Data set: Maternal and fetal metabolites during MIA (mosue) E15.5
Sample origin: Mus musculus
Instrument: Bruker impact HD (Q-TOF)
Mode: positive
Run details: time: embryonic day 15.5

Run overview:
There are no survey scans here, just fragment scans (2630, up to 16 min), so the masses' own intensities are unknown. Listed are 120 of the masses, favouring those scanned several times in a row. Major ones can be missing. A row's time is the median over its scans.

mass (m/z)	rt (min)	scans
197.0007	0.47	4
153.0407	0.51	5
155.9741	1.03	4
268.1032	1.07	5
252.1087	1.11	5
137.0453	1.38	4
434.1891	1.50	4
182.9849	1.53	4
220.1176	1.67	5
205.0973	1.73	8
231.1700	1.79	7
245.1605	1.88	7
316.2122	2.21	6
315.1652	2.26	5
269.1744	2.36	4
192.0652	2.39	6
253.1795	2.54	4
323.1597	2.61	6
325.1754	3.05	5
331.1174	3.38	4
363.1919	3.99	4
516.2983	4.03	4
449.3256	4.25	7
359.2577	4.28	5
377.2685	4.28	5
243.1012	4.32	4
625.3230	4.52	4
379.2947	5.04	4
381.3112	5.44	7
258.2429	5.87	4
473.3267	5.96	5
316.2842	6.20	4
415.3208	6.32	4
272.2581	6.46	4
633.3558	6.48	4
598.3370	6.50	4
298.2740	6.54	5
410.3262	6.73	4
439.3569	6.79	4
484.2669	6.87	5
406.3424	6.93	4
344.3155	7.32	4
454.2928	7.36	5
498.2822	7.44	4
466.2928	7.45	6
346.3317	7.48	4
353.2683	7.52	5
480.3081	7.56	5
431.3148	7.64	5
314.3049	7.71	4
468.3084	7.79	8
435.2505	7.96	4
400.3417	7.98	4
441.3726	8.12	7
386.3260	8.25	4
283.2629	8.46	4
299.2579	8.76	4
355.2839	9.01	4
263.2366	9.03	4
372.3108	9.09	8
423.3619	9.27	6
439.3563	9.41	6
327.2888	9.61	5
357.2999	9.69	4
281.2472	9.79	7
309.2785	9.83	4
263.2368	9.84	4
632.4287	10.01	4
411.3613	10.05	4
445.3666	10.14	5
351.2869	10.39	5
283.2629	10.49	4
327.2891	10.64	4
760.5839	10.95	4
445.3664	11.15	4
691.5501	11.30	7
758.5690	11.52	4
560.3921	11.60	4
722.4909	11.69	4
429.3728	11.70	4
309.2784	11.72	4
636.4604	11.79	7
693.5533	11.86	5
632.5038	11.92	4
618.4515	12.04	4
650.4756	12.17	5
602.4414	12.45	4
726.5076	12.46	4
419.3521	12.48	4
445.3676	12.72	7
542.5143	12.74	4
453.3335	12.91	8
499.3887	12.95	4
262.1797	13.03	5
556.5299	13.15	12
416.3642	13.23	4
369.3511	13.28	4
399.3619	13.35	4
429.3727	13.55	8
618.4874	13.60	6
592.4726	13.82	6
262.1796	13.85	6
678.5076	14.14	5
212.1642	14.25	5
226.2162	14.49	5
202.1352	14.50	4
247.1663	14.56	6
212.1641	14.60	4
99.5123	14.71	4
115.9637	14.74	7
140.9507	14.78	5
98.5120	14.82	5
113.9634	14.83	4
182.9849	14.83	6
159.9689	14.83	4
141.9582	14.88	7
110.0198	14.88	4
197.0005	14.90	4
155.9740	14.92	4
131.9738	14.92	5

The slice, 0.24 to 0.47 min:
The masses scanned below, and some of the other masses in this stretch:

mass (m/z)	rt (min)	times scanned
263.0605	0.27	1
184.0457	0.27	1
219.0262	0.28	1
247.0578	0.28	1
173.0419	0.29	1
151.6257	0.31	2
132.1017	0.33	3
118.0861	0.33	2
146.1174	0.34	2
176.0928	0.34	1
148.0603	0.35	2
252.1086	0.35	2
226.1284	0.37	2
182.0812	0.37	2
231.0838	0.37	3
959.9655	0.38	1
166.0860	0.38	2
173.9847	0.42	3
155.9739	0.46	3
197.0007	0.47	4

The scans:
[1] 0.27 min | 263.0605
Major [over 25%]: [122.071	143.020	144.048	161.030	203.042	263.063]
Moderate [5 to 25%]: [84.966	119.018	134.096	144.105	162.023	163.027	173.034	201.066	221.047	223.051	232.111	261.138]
Small ions: 122.071 C6H8N3+.

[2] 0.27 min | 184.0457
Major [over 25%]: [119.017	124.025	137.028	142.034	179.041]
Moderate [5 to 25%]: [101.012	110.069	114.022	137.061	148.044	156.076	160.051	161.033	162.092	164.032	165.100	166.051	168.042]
Neutral losses: C2H4O2 to 124.025.

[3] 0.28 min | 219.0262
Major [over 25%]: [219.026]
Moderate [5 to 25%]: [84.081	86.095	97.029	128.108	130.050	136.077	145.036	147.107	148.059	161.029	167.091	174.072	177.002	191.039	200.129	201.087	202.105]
Small ions: 130.050 C5H8NO3+, 97.029 C5H5O2+.

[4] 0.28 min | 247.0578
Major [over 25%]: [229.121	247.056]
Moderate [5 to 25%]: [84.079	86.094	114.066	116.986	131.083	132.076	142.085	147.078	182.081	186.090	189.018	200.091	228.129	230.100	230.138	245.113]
Small ions: 114.066 C4H8N3O+.

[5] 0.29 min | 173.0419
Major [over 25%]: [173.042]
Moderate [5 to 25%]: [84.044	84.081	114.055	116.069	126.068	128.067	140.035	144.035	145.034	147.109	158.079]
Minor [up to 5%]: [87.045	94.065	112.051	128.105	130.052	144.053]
No confident match or formula.

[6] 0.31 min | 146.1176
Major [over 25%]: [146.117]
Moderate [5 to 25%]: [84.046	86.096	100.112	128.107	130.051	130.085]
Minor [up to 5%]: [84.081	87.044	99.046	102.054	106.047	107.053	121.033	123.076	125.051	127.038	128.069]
Composition C7H16NO2+; not identified further. (p = 1.00).
Assigned peaks: 146.117 precursor | 130.085 C6H12NO2+ | 128.107 C7H14NO+ | 102.054 C4H8NO2+ | 100.112 C6H14N+ | 87.044 C4H7O2+ | 86.096 C5H12N+ | 84.081 C5H10N+

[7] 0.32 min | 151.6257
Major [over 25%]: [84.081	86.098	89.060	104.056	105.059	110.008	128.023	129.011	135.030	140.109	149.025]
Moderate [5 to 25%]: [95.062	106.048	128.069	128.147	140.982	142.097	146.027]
Unassigned.

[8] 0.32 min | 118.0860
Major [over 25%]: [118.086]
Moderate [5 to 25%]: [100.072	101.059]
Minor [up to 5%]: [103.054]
Composition C5H12NO2+; not identified further.

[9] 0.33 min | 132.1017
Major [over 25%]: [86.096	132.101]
Ion C6H14NO2+, likely [M+H]+ of C6H13NO2; structure open. (p = 0.92). Class: Carboxylic acids and derivatives. This scan alone may not settle the call.
Candidates for C6H13NO2 [M+H]+, with the chance of each: 0.09 2-(propylamino)propanoic acid, CCCNC(C)C(=O)O | 0.08 Leucine, CC(C)CC(N)C(=O)O | 0.83 not listed
Assigned peaks: 132.101 precursor | 86.096 C5H12N+

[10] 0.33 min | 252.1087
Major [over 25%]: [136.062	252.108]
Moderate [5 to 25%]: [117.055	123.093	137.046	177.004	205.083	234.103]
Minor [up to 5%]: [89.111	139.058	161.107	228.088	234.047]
Ion C10H14N5O3+, likely [M+H]+ of C10H13N5O3; structure open. (p = 0.91). Class: Imidazopyrimidines.
Candidates for C10H13N5O3 [M+H]+, with the chance of each: 0.10 cordycepin, Nc1ncnc2c1ncn2C1OC(CO)CC1O | 0.09 5'-deoxyadenosine, CC1OC(n2cnc3c(N)ncnc32)C(O)C1O | 0.05 Deoxyadenosine, Nc1ncnc2c1ncn2C1CC(O)C(CO)O1 | 0.04 Oxetanocin A, Nc1ncnc2c1ncn2C1OC(CO)C1CO | 0.72 not listed
Assigned peaks: 252.108 precursor | 137.046 C5H5N4O+ | 136.062 C5H6N5+ | 117.055 C5H9O3+

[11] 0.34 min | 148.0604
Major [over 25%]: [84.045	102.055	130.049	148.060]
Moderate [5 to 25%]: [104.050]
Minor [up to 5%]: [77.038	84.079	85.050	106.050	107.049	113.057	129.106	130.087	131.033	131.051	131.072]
Neutral formula C5H9NO4 ([M+H]+); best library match glutamic acid, SMILES NC(CCC(=O)O)C(=O)O. Belongs to Carboxylic acids and derivatives.
Assigned peaks: 148.060 precursor | 131.033 C5H7O4+ | 130.049 C5H8NO3+ | 102.055 C4H8NO2+ | 84.045 C4H6NO+

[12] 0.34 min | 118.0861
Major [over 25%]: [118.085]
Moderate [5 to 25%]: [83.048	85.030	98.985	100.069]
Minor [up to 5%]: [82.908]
Composition C5H12NO2+; not identified further.

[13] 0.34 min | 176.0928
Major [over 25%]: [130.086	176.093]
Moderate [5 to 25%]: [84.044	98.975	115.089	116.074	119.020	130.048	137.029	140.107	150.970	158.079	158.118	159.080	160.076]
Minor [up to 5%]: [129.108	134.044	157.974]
Neutral losses: CH2O2 to 130.086. Small ions: 130.086 C6H12NO2+, 84.044 C4H6NO+. Possible markers: 84.044 (glutamate or glutamine fragment).

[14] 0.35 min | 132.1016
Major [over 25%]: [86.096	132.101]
Ion C6H14NO2+, likely [M+H]+ of C6H13NO2; structure open. (p = 0.98). Class: Carboxylic acids and derivatives.
Candidates for C6H13NO2 [M+H]+, with the chance of each: 0.07 2-(propylamino)propanoic acid, CCCNC(C)C(=O)O | 0.07 Leucine, CC(C)CC(N)C(=O)O | 0.86 not listed
Assigned peaks: 132.101 precursor | 86.096 C5H12N+

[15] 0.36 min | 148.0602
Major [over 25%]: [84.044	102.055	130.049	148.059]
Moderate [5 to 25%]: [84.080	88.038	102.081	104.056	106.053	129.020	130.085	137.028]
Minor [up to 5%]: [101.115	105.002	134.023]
Likely glutamic acid, NC(CCC(=O)O)C(=O)O (C5H9NO4, [M+H]+). (p = 0.88). Class: Carboxylic acids and derivatives. This scan alone may not settle the call.
Candidates for C5H9NO4 [M+H]+, with the chance of each: 0.88 glutamic acid, NC(CCC(=O)O)C(=O)O | 0.12 not listed
Assigned peaks: 148.059 precursor | 130.049 C5H8NO3+ | 102.055 C4H8NO2+ | 84.044 C4H6NO+

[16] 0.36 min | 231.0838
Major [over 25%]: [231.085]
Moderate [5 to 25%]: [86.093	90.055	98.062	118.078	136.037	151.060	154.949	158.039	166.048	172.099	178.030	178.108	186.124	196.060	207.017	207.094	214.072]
Small ions: 151.060 C5H11O5+, 90.055 C3H8NO2+.

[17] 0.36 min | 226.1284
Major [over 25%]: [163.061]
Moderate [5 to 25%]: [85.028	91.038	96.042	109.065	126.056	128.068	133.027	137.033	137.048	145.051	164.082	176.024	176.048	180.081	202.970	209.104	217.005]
Ion C8H20NO6+, likely [M+NH4]+ of C8H16O6; structure open. (p = 0.75).
Candidates for C8H16O6 [M+NH4]+, with the chance of each: 0.48 Eleutheroside C, CCOC1OC(CO)C(O)C(O)C1O | 0.52 not listed
Assigned peaks: 163.061 C6H11O5+ | 109.065 C7H9O+ | 91.038 C3H7O3+ | 85.028 C4H5O2+

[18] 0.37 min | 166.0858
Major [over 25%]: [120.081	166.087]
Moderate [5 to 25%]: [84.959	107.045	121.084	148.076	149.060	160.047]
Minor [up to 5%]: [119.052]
Composition C9H12NO2+; not identified further. (p = 1.00).
Assigned peaks: 166.087 precursor | 149.060 C9H9O2+ | 148.076 C9H10NO+ | 120.081 C8H10N+

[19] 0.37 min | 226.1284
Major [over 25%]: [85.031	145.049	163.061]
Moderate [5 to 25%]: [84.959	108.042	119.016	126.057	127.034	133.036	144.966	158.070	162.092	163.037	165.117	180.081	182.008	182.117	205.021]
Ion C8H20NO6+, likely [M+NH4]+ of C8H16O6; structure open.

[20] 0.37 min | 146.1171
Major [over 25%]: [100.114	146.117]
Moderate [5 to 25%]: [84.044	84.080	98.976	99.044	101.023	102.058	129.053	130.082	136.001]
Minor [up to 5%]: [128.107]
Composition C7H16NO2+; not identified further.

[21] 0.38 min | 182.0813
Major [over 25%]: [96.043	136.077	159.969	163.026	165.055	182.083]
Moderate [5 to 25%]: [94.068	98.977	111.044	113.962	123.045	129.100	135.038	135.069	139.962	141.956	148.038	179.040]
Neutral losses: NH3 to 165.055, CH2O2 to 136.077. Small ions: 111.044 C6H7O2+.

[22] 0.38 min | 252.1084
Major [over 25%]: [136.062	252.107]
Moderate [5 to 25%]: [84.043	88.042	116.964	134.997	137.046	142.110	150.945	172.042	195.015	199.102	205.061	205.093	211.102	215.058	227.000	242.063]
Ion C10H14N5O3+, likely [M+H]+ of C10H13N5O3; structure open. This scan alone may not settle the call. (p = 0.84).
Candidates for C10H13N5O3 [M+H]+, with the chance of each: 0.09 cordycepin, Nc1ncnc2c1ncn2C1OC(CO)CC1O | 0.08 5'-deoxyadenosine, CC1OC(n2cnc3c(N)ncnc32)C(O)C1O | 0.05 Deoxyadenosine, Nc1ncnc2c1ncn2C1CC(O)C(CO)O1 | 0.04 Oxetanocin A, Nc1ncnc2c1ncn2C1OC(CO)C1CO | 0.74 not listed
Assigned peaks: 252.107 precursor | 137.046 C5H5N4O+ | 136.062 C5H6N5+

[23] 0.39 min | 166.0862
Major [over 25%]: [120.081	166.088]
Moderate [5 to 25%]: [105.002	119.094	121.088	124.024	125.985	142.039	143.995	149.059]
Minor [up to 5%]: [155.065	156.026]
Neutral losses: CH2O2 to 120.081. Small ions: 120.081 C8H10N+. Possible markers: 120.081 (phenylalanine immonium). Formula candidates: C9H12NO2+, score 0.27.

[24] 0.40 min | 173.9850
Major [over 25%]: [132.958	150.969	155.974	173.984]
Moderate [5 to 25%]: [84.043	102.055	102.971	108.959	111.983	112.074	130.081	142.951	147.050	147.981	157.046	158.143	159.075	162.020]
Likely inorganic or metal-containing ion. (p = 0.80)

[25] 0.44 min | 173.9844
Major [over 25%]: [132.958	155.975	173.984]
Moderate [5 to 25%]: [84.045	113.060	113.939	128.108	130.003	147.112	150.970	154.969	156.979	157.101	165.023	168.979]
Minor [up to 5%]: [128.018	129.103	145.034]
Likely inorganic or metal-containing ion. This scan alone may not settle the call. (p = 0.78)

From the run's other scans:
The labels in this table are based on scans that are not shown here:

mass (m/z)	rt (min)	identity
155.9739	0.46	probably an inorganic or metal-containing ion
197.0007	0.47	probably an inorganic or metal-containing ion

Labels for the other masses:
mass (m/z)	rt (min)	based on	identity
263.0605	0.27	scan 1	unlabelled
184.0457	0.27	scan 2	unlabelled
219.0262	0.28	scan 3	unlabelled
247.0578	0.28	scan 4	unlabelled
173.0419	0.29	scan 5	unlabelled
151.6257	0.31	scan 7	unlabelled
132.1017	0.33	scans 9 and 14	probably C6H13NO2 [M+H]+
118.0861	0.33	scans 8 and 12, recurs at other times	probably C5H12NO2+ (perhaps background, or a peak's tail)
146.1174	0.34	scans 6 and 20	C7H16NO2+
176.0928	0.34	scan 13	unlabelled
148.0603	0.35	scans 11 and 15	putatively glutamic acid, C5H9NO4 [M+H]+
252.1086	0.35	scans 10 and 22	probably C10H13N5O3 [M+H]+
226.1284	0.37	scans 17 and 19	probably C8H16O6 [M+NH4]+
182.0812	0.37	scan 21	unlabelled
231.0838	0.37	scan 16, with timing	probably [M+Na]+ of the molecule that gives 226.1284 (C8H16O6)
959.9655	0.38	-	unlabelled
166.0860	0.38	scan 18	C9H12NO2+
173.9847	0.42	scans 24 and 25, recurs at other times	probably an inorganic or metal-containing ion (perhaps background, or a peak's tail)

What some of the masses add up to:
- At 0.37 min, 2 masses probably come from one molecule, C8H16O6: 226.1284 [M+NH4]+ and 231.0838 [M+Na]+.